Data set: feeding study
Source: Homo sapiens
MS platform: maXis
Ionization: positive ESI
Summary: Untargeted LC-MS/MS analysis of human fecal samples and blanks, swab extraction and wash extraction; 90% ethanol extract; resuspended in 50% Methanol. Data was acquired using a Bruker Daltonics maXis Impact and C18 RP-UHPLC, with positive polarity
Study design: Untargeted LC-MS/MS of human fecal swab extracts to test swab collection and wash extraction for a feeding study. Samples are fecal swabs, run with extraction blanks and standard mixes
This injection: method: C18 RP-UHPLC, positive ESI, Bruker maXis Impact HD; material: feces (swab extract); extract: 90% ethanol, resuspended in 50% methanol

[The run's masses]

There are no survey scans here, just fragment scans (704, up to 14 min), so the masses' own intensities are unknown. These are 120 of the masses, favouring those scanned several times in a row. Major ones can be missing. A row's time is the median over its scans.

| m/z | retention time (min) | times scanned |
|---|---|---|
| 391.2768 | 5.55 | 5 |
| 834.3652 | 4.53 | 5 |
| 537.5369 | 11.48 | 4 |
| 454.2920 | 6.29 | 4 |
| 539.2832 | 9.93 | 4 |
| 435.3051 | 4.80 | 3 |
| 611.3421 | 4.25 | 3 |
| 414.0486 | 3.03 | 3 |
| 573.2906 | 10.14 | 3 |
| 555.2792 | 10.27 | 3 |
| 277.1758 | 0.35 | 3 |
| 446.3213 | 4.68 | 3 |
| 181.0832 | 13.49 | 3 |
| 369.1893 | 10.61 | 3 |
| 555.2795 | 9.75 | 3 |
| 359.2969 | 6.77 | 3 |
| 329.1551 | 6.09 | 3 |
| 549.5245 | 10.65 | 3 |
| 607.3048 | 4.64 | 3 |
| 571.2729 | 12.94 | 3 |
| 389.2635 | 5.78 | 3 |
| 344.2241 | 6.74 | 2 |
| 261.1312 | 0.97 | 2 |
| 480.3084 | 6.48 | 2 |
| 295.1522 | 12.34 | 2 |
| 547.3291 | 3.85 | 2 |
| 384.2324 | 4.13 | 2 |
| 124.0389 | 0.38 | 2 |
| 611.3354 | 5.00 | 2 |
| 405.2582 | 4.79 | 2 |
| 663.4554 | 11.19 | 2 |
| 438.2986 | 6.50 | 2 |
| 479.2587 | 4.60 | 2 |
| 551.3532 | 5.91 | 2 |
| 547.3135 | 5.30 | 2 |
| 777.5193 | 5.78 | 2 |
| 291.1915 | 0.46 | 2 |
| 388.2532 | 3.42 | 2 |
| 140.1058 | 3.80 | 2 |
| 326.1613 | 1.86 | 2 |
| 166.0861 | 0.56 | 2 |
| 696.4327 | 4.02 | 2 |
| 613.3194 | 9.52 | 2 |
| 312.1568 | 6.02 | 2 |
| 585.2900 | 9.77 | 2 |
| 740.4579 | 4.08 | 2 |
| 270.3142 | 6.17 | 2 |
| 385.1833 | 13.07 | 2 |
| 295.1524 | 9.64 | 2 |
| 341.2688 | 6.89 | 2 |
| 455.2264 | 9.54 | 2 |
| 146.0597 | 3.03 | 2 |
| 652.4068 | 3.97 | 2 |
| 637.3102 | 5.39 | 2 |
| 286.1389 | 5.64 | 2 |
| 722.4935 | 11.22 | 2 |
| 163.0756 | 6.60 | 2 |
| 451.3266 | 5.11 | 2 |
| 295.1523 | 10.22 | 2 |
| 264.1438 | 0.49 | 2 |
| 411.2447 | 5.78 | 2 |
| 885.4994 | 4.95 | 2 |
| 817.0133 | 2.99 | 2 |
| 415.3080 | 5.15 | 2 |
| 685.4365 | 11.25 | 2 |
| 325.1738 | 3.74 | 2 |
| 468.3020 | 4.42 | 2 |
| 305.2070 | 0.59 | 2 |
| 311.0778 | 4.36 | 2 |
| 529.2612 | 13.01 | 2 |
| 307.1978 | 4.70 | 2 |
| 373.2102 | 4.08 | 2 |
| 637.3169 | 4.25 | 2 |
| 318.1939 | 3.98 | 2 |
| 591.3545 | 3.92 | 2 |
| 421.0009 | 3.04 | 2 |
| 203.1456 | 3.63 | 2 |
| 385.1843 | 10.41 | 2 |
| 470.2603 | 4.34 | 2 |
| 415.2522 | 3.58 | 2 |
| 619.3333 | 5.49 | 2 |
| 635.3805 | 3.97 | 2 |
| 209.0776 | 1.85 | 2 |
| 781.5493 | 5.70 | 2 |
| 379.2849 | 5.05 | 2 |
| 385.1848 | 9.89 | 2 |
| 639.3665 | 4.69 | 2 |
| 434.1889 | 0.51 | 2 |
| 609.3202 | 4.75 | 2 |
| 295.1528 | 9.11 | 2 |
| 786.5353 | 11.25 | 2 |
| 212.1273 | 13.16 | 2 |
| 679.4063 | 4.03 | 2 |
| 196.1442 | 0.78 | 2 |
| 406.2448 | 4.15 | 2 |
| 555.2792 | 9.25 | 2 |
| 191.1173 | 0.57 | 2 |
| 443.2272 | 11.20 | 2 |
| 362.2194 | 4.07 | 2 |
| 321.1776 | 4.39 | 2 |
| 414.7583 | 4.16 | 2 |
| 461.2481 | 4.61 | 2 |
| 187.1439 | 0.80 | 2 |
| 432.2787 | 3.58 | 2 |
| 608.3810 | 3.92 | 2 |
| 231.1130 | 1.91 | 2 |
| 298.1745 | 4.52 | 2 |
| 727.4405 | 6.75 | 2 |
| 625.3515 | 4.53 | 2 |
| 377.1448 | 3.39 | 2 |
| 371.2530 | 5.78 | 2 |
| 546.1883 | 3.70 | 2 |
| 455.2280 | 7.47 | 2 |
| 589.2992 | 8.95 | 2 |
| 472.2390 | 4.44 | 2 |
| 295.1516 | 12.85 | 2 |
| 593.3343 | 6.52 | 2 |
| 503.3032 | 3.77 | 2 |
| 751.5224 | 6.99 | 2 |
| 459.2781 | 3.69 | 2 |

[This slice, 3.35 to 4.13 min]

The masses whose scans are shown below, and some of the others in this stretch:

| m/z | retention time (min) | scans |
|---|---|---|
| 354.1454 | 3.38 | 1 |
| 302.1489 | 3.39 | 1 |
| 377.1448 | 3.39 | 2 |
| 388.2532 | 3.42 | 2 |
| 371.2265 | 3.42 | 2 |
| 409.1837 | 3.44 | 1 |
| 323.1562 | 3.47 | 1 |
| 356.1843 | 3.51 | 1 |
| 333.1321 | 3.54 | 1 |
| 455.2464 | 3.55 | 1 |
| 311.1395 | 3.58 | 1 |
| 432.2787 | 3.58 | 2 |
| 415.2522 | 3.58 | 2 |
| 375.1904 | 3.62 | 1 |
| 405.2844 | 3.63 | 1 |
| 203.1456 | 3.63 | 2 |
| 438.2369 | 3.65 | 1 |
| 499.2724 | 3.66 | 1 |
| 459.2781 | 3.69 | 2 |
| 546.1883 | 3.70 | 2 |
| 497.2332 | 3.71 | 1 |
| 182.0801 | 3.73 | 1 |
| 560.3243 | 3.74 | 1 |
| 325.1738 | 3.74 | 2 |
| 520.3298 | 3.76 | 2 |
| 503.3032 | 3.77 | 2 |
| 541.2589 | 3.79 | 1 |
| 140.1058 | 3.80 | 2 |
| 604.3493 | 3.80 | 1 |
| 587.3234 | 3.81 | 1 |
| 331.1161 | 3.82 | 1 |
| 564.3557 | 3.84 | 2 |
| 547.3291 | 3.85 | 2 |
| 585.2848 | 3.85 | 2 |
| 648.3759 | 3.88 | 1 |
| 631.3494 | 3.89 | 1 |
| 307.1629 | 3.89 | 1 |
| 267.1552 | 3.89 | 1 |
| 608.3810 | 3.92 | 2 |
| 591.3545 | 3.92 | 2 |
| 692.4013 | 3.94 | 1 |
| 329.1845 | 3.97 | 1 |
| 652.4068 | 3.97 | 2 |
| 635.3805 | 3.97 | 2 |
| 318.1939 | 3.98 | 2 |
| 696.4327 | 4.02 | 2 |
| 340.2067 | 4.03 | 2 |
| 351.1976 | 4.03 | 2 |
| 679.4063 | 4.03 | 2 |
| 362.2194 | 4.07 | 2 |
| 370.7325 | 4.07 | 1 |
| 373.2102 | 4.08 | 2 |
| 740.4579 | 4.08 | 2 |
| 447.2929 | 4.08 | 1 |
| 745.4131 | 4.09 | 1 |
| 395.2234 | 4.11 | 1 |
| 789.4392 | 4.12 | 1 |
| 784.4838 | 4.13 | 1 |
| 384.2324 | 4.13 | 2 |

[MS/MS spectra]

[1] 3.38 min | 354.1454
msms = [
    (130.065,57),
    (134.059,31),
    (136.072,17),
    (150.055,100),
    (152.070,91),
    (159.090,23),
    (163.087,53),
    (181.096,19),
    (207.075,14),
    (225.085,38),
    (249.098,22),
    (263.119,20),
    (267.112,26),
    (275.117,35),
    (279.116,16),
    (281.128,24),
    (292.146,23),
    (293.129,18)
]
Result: Ion C19H20N3O4+, likely [M+H]+ of C19H19N3O4; structure open.
Ranked candidates for C19H19N3O4 [M+H]+: 0.46 Cc1ncc(CO)c(C2NC(C(=O)O)Cc3c2[nH]c2ccccc32)c1O; 0.09 Cc1ncc(CO)c(C=NC(Cc2c[nH]c3ccccc23)C(=O)O)c1O; 0.03 O=C(O)C1=CC(=CC=NC(Cc2c[nH]c3ccccc23)C(=O)O)CCN1; 0.42 other
Peak formulas, by exact mass: 130.065: C9H8N+; 134.059: C8H8NO+; 150.055: C8H8NO2+; 152.070: C8H10NO2+; 159.090: C10H11N2+; 163.087: C9H11N2O+; 181.096: C9H13N2O2+; 207.075: C10H11N2O3+; 225.085: C10H13N2O4+; 249.098: C13H15NO4+•; 267.112: C16H15N2O2+; 275.117: C18H15N2O+; 281.128: C17H17N2O2+; 292.146: C18H18N3O+; 293.129: C18H17N2O2+

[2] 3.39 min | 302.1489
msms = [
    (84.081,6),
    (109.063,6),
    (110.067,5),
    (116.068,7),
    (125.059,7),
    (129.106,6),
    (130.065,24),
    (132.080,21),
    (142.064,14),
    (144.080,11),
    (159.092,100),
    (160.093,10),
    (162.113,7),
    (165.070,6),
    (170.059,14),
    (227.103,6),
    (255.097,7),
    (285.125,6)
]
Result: [M+H]+ of C16H19N3O3; probably trp-pro, NC(Cc1c[nH]c2ccccc12)C(=O)N1CCCC1C(=O)O or a near isomer. Class: Carboxylic acids and derivatives.
Peak formulas, by exact mass: 84.081: C5H10N+; 125.059: C7H9O2+; 130.065: C9H8N+; 132.080: C9H10N+; 142.064: C10H8N+; 144.080: C10H10N+; 159.092: C10H11N2+; 165.070: C13H9+; 170.059: C11H8NO+

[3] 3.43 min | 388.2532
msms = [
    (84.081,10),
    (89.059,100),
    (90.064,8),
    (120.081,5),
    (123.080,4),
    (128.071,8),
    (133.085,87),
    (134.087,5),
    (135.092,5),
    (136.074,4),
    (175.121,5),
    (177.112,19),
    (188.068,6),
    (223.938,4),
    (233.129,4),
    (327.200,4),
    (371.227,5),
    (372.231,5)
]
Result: Likely Octaethylene glycol, OCCOCCOCCOCCOCCOCCOCCOCCO (C16H34O9, [M+NH4]+). Class: Organooxygen compounds. This scan alone may not settle the call.
Ranked candidates for C16H34O9 [M+NH4]+: 0.84 Octaethylene glycol, OCCOCCOCCOCCOCCOCCOCCOCCO; 0.16 other
Peak formulas, by exact mass: 89.059: C4H9O2+ (*CCOCCO); 133.085: C6H13O3+ (*CCOCCOCCO); 177.112: C8H17O4+ (*CCOCCOCCOCCO); 327.200: C14H31O8+ (*OCCOCCOCCOCCOCCOCCOCCO); 371.227: C16H35O9+

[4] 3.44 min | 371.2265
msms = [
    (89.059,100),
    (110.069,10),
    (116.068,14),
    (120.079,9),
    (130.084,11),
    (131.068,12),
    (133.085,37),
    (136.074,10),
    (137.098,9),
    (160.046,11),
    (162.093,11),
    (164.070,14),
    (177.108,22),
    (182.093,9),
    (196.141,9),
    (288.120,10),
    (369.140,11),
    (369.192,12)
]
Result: Appears at about the same time as scan 3, and the two masses fit one molecule, C16H34O9, as [M+NH4]+ there and [M+H]+ here. So this ion is probably C16H35O9+.

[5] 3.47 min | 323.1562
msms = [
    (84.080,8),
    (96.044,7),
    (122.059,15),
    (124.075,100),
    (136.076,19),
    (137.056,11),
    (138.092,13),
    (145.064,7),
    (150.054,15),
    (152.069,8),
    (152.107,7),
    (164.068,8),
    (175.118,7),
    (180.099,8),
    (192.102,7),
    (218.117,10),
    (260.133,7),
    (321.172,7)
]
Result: Low-mass fragments fit 152.107 C9H14NO+, 138.092 C8H12NO+, 84.080 C5H10N+.

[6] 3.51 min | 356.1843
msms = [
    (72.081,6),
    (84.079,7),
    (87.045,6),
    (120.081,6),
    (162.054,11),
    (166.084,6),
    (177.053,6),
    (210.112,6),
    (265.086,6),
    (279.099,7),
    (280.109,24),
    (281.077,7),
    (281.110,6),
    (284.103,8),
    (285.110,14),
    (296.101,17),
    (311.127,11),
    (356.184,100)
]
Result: Composition C21H26NO4+; not identified further.
Peak formulas, by exact mass: 72.081: C4H10N+; 87.045: C4H7O2+; 120.081: C8H10N+; 162.054: C9H8NO2+; 166.084: C9H12NO2+; 177.053: C10H9O3+; 210.112: C11H16NO3+; 279.099: C18H15O3+; 280.109: C18H16O3+•; 284.103: C17H16O4+•; 285.110: C17H17O4+; 296.101: C18H16O4+•; 311.127: C19H19O4+; 356.184: C21H26NO4+ (precursor)

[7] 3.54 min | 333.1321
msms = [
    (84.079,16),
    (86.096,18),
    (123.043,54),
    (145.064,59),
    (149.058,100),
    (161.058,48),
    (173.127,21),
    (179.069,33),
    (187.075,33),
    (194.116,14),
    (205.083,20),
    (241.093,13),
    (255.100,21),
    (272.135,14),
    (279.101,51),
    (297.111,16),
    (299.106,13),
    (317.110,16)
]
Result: Neutral losses: 2 H2O to 297.111, 3 H2O to 279.101, C6H10O4 to 187.075. Low-mass fragments fit 86.096 C5H12N+, 84.079 C5H10N+. Possible markers: 86.096 (leucine or isoleucine immonium), 84.079 (lysine or pipecolate immonium).

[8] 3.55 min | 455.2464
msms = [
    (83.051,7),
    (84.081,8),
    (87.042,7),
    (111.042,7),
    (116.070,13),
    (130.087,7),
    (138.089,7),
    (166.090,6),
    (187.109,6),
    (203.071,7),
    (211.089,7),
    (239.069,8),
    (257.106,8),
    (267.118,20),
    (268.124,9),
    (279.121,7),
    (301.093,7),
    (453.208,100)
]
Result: Low-mass fragments fit 116.070 C5H10NO2+, 84.081 C5H10N+.

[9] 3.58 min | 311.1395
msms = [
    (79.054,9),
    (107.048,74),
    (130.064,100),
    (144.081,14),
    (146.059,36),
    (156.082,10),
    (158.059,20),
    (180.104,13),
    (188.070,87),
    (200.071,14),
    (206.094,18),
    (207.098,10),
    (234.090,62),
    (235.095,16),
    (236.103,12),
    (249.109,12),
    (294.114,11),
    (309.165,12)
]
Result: Tentatively O=C(O)C(Cc1c[nH]c2ccccc12)NCc1ccc(O)cc1 or a related isomer (C18H18N2O3, [M+H]+).
Ranked candidates for C18H18N2O3 [M+H]+: 0.28 O=C(O)C(Cc1c[nH]c2ccccc12)NCc1ccc(O)cc1; 0.04 O=C(O)C(Cc1c[nH]c2ccccc12)NCc1ccccc1O; 0.68 other
Peak formulas, by exact mass: 79.054: C6H7+; 107.048: C7H7O+; 130.064: C9H8N+; 144.081: C10H10N+; 146.059: C9H8NO+; 158.059: C10H8NO+; 188.070: C11H10NO2+; 200.071: C12H10NO2+; 206.094: C15H12N+; 234.090: C16H12NO+

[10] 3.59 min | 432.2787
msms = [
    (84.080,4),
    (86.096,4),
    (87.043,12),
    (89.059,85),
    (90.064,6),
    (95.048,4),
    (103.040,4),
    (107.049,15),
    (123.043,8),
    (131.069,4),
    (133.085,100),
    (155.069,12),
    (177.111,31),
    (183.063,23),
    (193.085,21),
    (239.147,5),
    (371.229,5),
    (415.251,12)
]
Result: Likely Nonaethylene glycol, OCCOCCOCCOCCOCCOCCOCCOCCOCCO (C18H38O10, [M+NH4]+). Class: Organooxygen compounds.
Ranked candidates for C18H38O10 [M+NH4]+: 0.83 Nonaethylene glycol, OCCOCCOCCOCCOCCOCCOCCOCCOCCO; 0.17 other
Peak formulas, by exact mass: 87.043: C4H7O2+; 89.059: C4H9O2+ (*CCOCCO); 95.048: C6H7O+; 107.049: C7H7O+; 131.069: C6H11O3+; 133.085: C6H13O3+ (*CCOCCOCCO); 155.069: C8H11O3+; 177.111: C8H17O4+ (*CCOCCOCCOCCO); 183.063: C9H11O4+; 193.085: C11H13O3+; 239.147: C10H23O6+ (*OCCOCCOCCOCCOCCO); 371.229: C16H35O9+ (*OCCOCCOCCOCCOCCOCCOCCOCCO); 415.251: C18H39O10+

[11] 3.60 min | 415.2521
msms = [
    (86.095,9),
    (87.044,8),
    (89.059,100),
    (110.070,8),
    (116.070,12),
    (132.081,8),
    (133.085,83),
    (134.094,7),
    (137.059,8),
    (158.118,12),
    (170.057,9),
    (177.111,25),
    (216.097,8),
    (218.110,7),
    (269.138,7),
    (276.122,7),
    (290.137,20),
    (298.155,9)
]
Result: Appears at about the same time as scan 10, and together they fit one molecule, C18H38O10, as [M+NH4]+ there and [M+H]+ here. Likely Nonaethylene glycol, OCCOCCOCCOCCOCCOCCOCCOCCOCCO (C18H38O10, [M+H]+).
Ranked candidates for C18H38O10 [M+H]+: 0.81 Nonaethylene glycol, OCCOCCOCCOCCOCCOCCOCCOCCOCCO; 0.19 other
Peak formulas, by exact mass: 87.044: C4H7O2+; 89.059: C4H9O2+ (*CCOCCO); 133.085: C6H13O3+ (*CCOCCOCCO); 137.059: C8H9O2+; 177.111: C8H17O4+ (*CCOCCOCCOCCO)

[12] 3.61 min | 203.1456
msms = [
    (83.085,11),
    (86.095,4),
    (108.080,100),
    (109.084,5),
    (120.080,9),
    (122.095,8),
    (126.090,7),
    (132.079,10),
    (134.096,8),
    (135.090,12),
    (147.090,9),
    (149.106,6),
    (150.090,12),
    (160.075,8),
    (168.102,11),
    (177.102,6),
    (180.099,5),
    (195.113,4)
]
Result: Low-mass fragments fit 83.085 C6H11+.

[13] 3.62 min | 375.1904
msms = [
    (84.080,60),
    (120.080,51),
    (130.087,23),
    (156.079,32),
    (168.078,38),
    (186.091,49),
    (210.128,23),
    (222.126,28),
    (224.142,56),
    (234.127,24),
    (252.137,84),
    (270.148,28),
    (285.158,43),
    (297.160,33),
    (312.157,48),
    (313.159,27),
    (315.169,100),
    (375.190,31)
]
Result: Ion C20H27N2O5+, likely [M+H]+ of C20H26N2O5; structure open.
Peak formulas, by exact mass: 84.080: C5H10N+; 120.080: C8H10N+; 130.087: C6H12NO2+; 156.079: C11H10N+; 168.078: C9H12O3+•; 186.091: C12H12NO+; 210.128: C15H16N+; 222.126: C16H16N+; 224.142: C16H18N+; 234.127: C17H16N+; 252.137: C17H18NO+; 270.148: C17H20NO2+; 285.158: C17H21N2O2+; 297.160: C18H21N2O2+; 312.157: C19H22NO3+; 315.169: C18H23N2O3+; 375.190: C20H27N2O5+ (precursor)

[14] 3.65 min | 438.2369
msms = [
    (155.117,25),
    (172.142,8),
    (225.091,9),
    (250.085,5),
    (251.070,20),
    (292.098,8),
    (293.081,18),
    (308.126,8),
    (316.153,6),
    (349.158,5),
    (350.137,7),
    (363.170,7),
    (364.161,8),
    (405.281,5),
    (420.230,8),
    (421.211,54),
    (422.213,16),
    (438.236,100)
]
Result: Level 3: C25H31N3O4 | [M+H]+ | Lunarine or isomer | O=C1CCC23C=CC(=O)NCCCCNCCCNC(=O)C=Cc4ccc(c2c4)OC3C1. (Organoheterocyclic compounds / Coumarans).
Peak formulas, by exact mass: 155.117: C8H15N2O+; 225.091: C15H13O2+; 251.070: C16H11O3+; 292.098: C18H14NO3+; 293.081: C18H13O4+; 350.137: C21H20NO4+; 363.170: C22H23N2O3+; 420.230: C25H30N3O3+; 421.211: C25H29N2O4+; 438.236: C25H32N3O4+ (precursor)

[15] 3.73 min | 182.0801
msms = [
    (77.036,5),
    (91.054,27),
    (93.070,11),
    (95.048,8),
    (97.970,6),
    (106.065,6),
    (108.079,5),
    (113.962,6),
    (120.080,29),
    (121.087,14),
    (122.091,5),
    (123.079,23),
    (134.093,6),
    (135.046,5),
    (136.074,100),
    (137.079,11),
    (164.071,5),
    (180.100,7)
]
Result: Ion C9H12NO3+, likely [M+H]+ of C9H11NO3; structure open.
Peak formulas, by exact mass: 91.054: C7H7+; 93.070: C7H9+; 95.048: C6H7O+; 106.065: C7H8N+; 120.080: C8H10N+; 121.087: C8H11N+•; 136.074: C8H10NO+; 164.071: C9H10NO2+

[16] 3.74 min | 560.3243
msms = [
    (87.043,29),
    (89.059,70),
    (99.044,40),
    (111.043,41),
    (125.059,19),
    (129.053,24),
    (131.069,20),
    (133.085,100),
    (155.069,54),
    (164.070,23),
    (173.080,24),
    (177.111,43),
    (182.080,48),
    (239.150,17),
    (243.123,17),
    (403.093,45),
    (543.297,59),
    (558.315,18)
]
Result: Composition C24H50NO13+; not identified further.
Peak formulas, by exact mass: 87.043: C4H7O2+; 89.059: C4H9O2+; 99.044: C5H7O2+; 111.043: C6H7O2+; 125.059: C7H9O2+; 131.069: C6H11O3+; 133.085: C6H13O3+; 155.069: C8H11O3+; 164.070: C9H10NO2+; 173.080: C8H13O4+; 177.111: C8H17O4+; 182.080: C9H12NO3+; 239.150: C10H23O6+; 243.123: C12H19O5+; 543.297: C24H47O13+

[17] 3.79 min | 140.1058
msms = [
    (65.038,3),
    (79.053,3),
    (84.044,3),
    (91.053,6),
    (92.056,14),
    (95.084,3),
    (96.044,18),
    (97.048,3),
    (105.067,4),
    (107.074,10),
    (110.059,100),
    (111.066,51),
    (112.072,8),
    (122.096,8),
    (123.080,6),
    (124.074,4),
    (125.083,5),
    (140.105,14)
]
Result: Ion C8H14NO+, likely [M+H]+ of C8H13NO; structure open.
Peak formulas, by exact mass: 91.053: C7H7+; 96.044: C5H6NO+; 107.074: C7H9N+•; 110.059: C6H8NO+; 122.096: C8H12N+

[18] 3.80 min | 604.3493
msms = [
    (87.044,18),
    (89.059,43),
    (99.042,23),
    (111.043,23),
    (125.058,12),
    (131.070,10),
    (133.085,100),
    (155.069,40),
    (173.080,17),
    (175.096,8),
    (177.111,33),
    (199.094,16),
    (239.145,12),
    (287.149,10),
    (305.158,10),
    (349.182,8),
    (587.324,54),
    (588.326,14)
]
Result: Ion C26H54NO14+, likely [M+NH4]+ of C26H50O14; structure open.
Peak formulas, by exact mass: 87.044: C4H7O2+; 89.059: C4H9O2+; 111.043: C6H7O2+; 131.070: C6H11O3+; 133.085: C6H13O3+; 155.069: C8H11O3+; 173.080: C8H13O4+; 175.096: C8H15O4+; 177.111: C8H17O4+; 287.149: C14H23O6+; 305.158: C14H25O7+; 587.324: C26H51O14+

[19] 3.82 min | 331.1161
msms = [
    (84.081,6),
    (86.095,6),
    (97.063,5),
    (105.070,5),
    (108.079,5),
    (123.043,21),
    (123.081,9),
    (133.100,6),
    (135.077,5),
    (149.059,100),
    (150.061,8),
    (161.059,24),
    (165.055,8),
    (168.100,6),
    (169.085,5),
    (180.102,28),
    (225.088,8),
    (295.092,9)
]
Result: Best ion formula, uncertain: C18H19O6+.
Peak formulas, by exact mass: 105.070: C8H9+; 133.100: C10H13+; 149.059: C9H9O2+; 161.059: C10H9O2+; 169.085: C9H13O3+; 225.088: C15H13O2+

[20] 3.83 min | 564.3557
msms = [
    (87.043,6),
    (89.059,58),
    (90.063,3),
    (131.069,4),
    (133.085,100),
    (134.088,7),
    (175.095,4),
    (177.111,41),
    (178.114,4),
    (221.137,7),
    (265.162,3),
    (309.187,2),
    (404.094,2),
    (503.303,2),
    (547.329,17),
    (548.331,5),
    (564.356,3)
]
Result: Level 2: dodecaethylene glycol | C24H50O13 | [M+NH4]+ | OCCOCCOCCOCCOCCOCCOCCOCCOCCOCCOCCOCCO No standard was run, so an isomer is possible.
Peak formulas, by exact mass: 87.043: C4H7O2+; 89.059: C4H9O2+ (*CCOCCO); 131.069: C6H11O3+; 133.085: C6H13O3+ (*CCOCCOCCO); 175.095: C8H15O4+; 177.111: C8H17O4+ (*CCOCCOCCOCCO); 221.137: C10H21O5+ (*CCOCCOCCOCCOCCO); 265.162: C12H25O6+ (*CCOCCOCCOCCOCCOCCO); 309.187: C14H29O7+ (*CCOCCOCCOCCOCCOCCOCCO); 503.303: C22H47O12+ (*OCCOCCOCCOCCOCCOCCOCCOCCOCCOCCOCCO); 547.329: C24H51O13+; 564.356: C24H54NO13+ (precursor)

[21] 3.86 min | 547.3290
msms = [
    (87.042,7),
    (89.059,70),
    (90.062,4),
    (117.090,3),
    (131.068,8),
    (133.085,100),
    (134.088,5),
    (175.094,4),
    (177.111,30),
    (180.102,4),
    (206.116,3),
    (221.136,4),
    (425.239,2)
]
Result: Comes out with scan 20, and the two masses fit one molecule, C24H50O13, as [M+NH4]+ there and [M+H]+ here. So this ion is probably C24H51O13+.
Peak formulas, by exact mass: 87.042: C4H7O2+; 89.059: C4H9O2+; 133.085: C6H13O3+; 177.111: C8H17O4+

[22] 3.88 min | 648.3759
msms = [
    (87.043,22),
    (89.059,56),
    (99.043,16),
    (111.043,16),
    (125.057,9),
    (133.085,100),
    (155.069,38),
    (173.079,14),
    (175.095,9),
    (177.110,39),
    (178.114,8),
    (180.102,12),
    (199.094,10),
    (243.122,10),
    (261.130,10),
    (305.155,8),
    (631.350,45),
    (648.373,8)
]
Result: Ion C28H58NO15+, likely [M+NH4]+ of C28H54O15; structure open.
Ranked candidates for C28H54O15 [M+NH4]+: 0.08 OCCOCCOCCOCCOCCOCCOC1COC2C(OCCOCCOCCOCCOCCO)COC12 (in silico); 0.05 O=C(O)CCCCC(=O)OCCOCCOCCOCCOCCOCCOCCOCCOCCOCCOCCO; 0.87 other
Peak formulas, by exact mass: 87.043: C4H7O2+; 89.059: C4H9O2+; 99.043: C5H7O2+; 111.043: C6H7O2+; 133.085: C6H13O3+; 155.069: C8H11O3+; 173.079: C8H13O4+; 175.095: C8H15O4+; 177.110: C8H17O4+; 180.102: C10H14NO2+; 243.122: C12H19O5+; 261.130: C12H21O6+; 631.350: C28H55O15+; 648.373: C28H58NO15+ (precursor)

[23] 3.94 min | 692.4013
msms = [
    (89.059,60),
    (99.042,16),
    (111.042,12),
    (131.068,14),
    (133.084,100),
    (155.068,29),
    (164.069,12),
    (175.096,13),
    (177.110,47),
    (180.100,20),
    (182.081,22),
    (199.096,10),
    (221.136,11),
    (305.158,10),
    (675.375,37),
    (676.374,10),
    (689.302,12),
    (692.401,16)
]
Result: Composition C30H62NO16+; not identified further.
Peak formulas, by exact mass: 89.059: C4H9O2+; 111.042: C6H7O2+; 131.068: C6H11O3+; 133.084: C6H13O3+; 164.069: C9H10NO2+; 175.096: C8H15O4+; 177.110: C8H17O4+; 180.100: C10H14NO2+; 182.081: C9H12NO3+; 199.096: C10H15O4+; 221.136: C10H21O5+; 305.158: C14H25O7+; 675.375: C30H59O16+; 676.374: C29H58NO16+; 692.401: C30H62NO16+ (precursor)

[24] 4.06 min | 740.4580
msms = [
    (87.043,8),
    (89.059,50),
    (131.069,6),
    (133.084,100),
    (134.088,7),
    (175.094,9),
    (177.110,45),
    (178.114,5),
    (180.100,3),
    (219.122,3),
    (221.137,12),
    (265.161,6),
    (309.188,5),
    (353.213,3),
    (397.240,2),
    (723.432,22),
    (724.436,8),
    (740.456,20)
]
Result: Tentatively HO-PEG16-OH, OCCOCCOCCOCCOCCOCCOCCOCCOCCOCCOCCOCCOCCOCCOCCOCCO (C32H66O17, [M+NH4]+).
Ranked candidates for C32H66O17 [M+NH4]+: 0.69 HO-PEG16-OH, OCCOCCOCCOCCOCCOCCOCCOCCOCCOCCOCCOCCOCCOCCOCCOCCO; 0.31 other
Peak formulas, by exact mass: 87.043: C4H7O2+; 89.059: C4H9O2+; 131.069: C6H11O3+; 133.084: C6H13O3+; 175.094: C8H15O4+; 177.110: C8H17O4+; 221.137: C10H21O5+; 309.188: C14H29O7+; 723.432: C32H67O17+; 740.456: C32H70NO17+ (precursor)

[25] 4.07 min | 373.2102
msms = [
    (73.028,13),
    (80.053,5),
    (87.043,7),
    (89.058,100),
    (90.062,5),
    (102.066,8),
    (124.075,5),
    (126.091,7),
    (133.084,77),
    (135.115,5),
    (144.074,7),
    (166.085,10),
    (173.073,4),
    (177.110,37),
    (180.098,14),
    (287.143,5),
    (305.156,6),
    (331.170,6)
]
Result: Likely magnesium adduct ion: MgC17H35NO4S+.

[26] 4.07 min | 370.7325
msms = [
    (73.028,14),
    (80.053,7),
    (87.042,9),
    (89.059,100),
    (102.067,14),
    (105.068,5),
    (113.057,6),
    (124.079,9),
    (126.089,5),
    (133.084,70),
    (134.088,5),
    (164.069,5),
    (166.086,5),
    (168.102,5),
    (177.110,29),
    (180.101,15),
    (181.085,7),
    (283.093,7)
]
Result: Low-mass fragments fit 89.059 C4H9O2+, 73.028 C3H5O2+. Possible markers: 89.059 (polyethylene glycol unit).

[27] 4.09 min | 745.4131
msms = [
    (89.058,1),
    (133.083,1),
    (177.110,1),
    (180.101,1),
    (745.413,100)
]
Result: Elutes with scan 24, and the two masses fit one molecule, C32H66O17, as [M+NH4]+ there and [M+Na]+ here. So this ion is probably C32H66NaO17+.

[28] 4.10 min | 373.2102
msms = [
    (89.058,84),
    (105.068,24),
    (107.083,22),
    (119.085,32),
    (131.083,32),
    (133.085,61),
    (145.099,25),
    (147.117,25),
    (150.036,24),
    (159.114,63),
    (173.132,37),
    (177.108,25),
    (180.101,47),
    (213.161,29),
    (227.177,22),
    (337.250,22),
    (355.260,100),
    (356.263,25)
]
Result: Best ion formula, uncertain: C16H29N4O6+. This spectrum alone may not be enough to confirm it.

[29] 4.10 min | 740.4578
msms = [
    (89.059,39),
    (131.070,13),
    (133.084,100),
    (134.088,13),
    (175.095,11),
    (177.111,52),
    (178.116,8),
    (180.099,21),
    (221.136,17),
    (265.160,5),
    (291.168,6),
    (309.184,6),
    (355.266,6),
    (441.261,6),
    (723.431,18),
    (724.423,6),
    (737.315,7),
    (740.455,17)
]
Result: Tentatively HO-PEG16-OH, OCCOCCOCCOCCOCCOCCOCCOCCOCCOCCOCCOCCOCCOCCOCCOCCO (C32H66O17, [M+NH4]+). Class: Organooxygen compounds.
Ranked candidates for C32H66O17 [M+NH4]+: 0.65 HO-PEG16-OH, OCCOCCOCCOCCOCCOCCOCCOCCOCCOCCOCCOCCOCCOCCOCCOCCO; 0.35 other
Peak formulas, by exact mass: 89.059: C4H9O2+; 131.070: C6H11O3+; 133.084: C6H13O3+; 175.095: C8H15O4+; 177.111: C8H17O4+; 221.136: C10H21O5+; 309.184: C21H25O2+; 723.431: C32H67O17+; 740.455: C32H70NO17+ (precursor)

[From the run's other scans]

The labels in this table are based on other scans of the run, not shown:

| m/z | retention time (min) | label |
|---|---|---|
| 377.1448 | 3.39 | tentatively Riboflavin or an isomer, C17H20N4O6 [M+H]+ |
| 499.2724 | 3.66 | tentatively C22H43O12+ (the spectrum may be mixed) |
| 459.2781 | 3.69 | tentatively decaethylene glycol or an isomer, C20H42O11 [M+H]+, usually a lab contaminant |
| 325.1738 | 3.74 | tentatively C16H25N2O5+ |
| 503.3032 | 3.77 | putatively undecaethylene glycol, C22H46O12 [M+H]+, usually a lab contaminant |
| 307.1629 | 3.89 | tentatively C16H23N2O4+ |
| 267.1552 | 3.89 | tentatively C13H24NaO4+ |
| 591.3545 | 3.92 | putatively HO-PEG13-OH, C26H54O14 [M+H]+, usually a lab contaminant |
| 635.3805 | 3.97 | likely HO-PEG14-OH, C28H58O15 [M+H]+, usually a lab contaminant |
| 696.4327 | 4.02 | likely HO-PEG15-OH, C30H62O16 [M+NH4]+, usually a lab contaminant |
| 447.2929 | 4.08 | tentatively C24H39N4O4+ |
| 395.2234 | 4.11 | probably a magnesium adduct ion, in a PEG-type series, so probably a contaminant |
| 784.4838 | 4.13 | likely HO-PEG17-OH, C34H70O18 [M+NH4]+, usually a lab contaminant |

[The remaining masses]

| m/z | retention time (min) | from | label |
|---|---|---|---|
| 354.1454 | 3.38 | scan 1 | probably C19H19N3O4 [M+H]+ |
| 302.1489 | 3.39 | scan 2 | likely trp-pro or an isomer, C16H19N3O3 [M+H]+ |
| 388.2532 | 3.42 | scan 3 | likely Octaethylene glycol, C16H34O9 [M+NH4]+, usually a lab contaminant |
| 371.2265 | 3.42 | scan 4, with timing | probably [M+H]+ of the molecule that gives 388.2532 (likely Octaethylene glycol), usually a lab contaminant |
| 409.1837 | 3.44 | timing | probably [M+K]+ of the molecule that gives 388.2532 (likely Octaethylene glycol), usually a lab contaminant |
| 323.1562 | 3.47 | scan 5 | unassigned |
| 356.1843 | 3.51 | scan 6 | C21H26NO4+ |
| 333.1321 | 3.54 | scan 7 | unassigned |
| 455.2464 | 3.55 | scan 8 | unassigned |
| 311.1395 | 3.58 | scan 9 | tentatively O=C(O)C(Cc1c[nH]c2ccccc12)NCc1ccc(O)cc1 or an isomer, C18H18N2O3 [M+H]+ |
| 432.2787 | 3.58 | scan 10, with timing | probably [M+NH4]+ of the molecule that gives 415.2522 (likely Nonaethylene glycol), usually a lab contaminant |
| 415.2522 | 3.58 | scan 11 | likely Nonaethylene glycol, C18H38O10 [M+H]+, usually a lab contaminant |
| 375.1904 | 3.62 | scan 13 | probably C20H26N2O5 [M+H]+ |
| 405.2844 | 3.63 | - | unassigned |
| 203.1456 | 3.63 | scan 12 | unassigned |
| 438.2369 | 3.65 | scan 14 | tentatively Lunarine or an isomer, C25H31N3O4 [M+H]+ |
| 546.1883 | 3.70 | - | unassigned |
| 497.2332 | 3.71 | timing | probably [M+K]+ of the molecule that gives 459.2781 (tentatively decaethylene glycol or an isomer), usually a lab contaminant |
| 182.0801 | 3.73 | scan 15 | probably C9H11NO3 [M+H]+ |
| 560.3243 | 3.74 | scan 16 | C24H50NO13+ |
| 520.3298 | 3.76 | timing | probably [M+NH4]+ of the molecule that gives 503.3032 (putatively undecaethylene glycol), usually a lab contaminant |
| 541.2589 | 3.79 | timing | probably [M+K]+ of the molecule that gives 503.3032 (putatively undecaethylene glycol), usually a lab contaminant |
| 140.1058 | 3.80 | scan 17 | probably C8H13NO [M+H]+ |
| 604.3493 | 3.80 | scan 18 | probably C26H50O14 [M+NH4]+ |
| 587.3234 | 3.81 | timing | probably [M+H]+ of the molecule that gives 604.3493 (C26H50O14) |
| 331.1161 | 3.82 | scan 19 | tentatively C18H19O6+ |
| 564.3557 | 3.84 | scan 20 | putatively dodecaethylene glycol, C24H50O13 [M+NH4]+, usually a lab contaminant |
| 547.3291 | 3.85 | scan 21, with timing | probably [M+H]+ of the molecule that gives 564.3557 (putatively dodecaethylene glycol), usually a lab contaminant |
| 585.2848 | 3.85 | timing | probably [M+K]+ of the molecule that gives 564.3557 (putatively dodecaethylene glycol), usually a lab contaminant |
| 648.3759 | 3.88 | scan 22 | probably C28H54O15 [M+NH4]+ |
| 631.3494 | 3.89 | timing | probably [M+H]+ of the molecule that gives 648.3759 (C28H54O15) |
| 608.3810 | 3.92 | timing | probably [M+NH4]+ of the molecule that gives 591.3545 (putatively HO-PEG13-OH), usually a lab contaminant |
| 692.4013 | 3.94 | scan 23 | C30H62NO16+ |
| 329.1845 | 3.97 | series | probably a PEG-type polymer or detergent, one of a series with steps of C2H4O |
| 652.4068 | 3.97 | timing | probably [M+NH4]+ of the molecule that gives 635.3805 (likely HO-PEG14-OH), usually a lab contaminant |
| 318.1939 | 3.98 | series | probably a PEG-type polymer or detergent, one of a series with steps of C2H4O |
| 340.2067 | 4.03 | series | probably a PEG-type polymer or detergent, one of a series with steps of C2H4O |
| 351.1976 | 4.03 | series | probably a PEG-type polymer or detergent, one of a series with steps of C2H4O |
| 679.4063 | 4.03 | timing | probably [M+H]+ of the molecule that gives 696.4327 (likely HO-PEG15-OH), usually a lab contaminant |
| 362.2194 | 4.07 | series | probably a PEG-type polymer or detergent, one of a series with steps of C2H4O |
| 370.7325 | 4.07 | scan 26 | unassigned |
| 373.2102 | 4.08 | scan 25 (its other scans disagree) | probably a magnesium adduct ion, in a PEG-type series, so probably a contaminant |
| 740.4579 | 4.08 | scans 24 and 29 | tentatively HO-PEG16-OH, C32H66O17 [M+NH4]+, usually a lab contaminant |
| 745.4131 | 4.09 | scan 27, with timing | probably [M+Na]+ of the molecule that gives 740.4579 (tentatively HO-PEG16-OH), usually a lab contaminant |
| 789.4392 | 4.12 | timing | probably [M+Na]+ of the molecule that gives 784.4838 (likely HO-PEG17-OH), usually a lab contaminant |
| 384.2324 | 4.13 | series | probably a PEG-type polymer or detergent, one of a series with steps of C2H4O |

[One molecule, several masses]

- At 3.42 min, 3 masses probably come from one molecule, likely Octaethylene glycol (C16H34O9), usually a lab contaminant: 388.2532 [M+NH4]+, 371.2265 [M+H]+ and 409.1837 [M+K]+.
- At 3.58 min, 2 masses probably come from one molecule, likely Nonaethylene glycol (C18H38O10), usually a lab contaminant: 415.2522 [M+H]+ and 432.2787 [M+NH4]+.
- At 3.69 min, 2 masses probably come from one molecule, tentatively decaethylene glycol or an isomer (C20H42O11), usually a lab contaminant: 459.2781 [M+H]+ and 497.2332 [M+K]+.
- At 3.77 min, 3 masses probably come from one molecule, putatively undecaethylene glycol (C22H46O12), usually a lab contaminant: 503.3032 [M+H]+, 520.3298 [M+NH4]+ and 541.2589 [M+K]+.
- At 3.80 min, 2 masses probably come from one molecule, C26H50O14: 604.3493 [M+NH4]+ and 587.3234 [M+H]+.
- At 3.84 min, 3 masses probably come from one molecule, putatively dodecaethylene glycol (C24H50O13), usually a lab contaminant: 564.3557 [M+NH4]+, 547.3291 [M+H]+ and 585.2848 [M+K]+.
- At 3.88 min, 2 masses probably come from one molecule, C28H54O15: 648.3759 [M+NH4]+ and 631.3494 [M+H]+.
- At 3.92 min, 2 masses probably come from one molecule, putatively HO-PEG13-OH (C26H54O14), usually a lab contaminant: 591.3545 [M+H]+ and 608.3810 [M+NH4]+.
- At 3.97 min, 2 masses probably come from one molecule, likely HO-PEG14-OH (C28H58O15), usually a lab contaminant: 635.3805 [M+H]+ and 652.4068 [M+NH4]+.
- At 4.02 min, 2 masses probably come from one molecule, likely HO-PEG15-OH (C30H62O16), usually a lab contaminant: 696.4327 [M+NH4]+ and 679.4063 [M+H]+.
- At 4.08 min, 2 masses probably come from one molecule, tentatively HO-PEG16-OH (C32H66O17), usually a lab contaminant: 740.4579 [M+NH4]+ and 745.4131 [M+Na]+.
- At 4.13 min, 2 masses probably come from one molecule, likely HO-PEG17-OH (C34H70O18), usually a lab contaminant: 784.4838 [M+NH4]+ and 789.4392 [M+Na]+.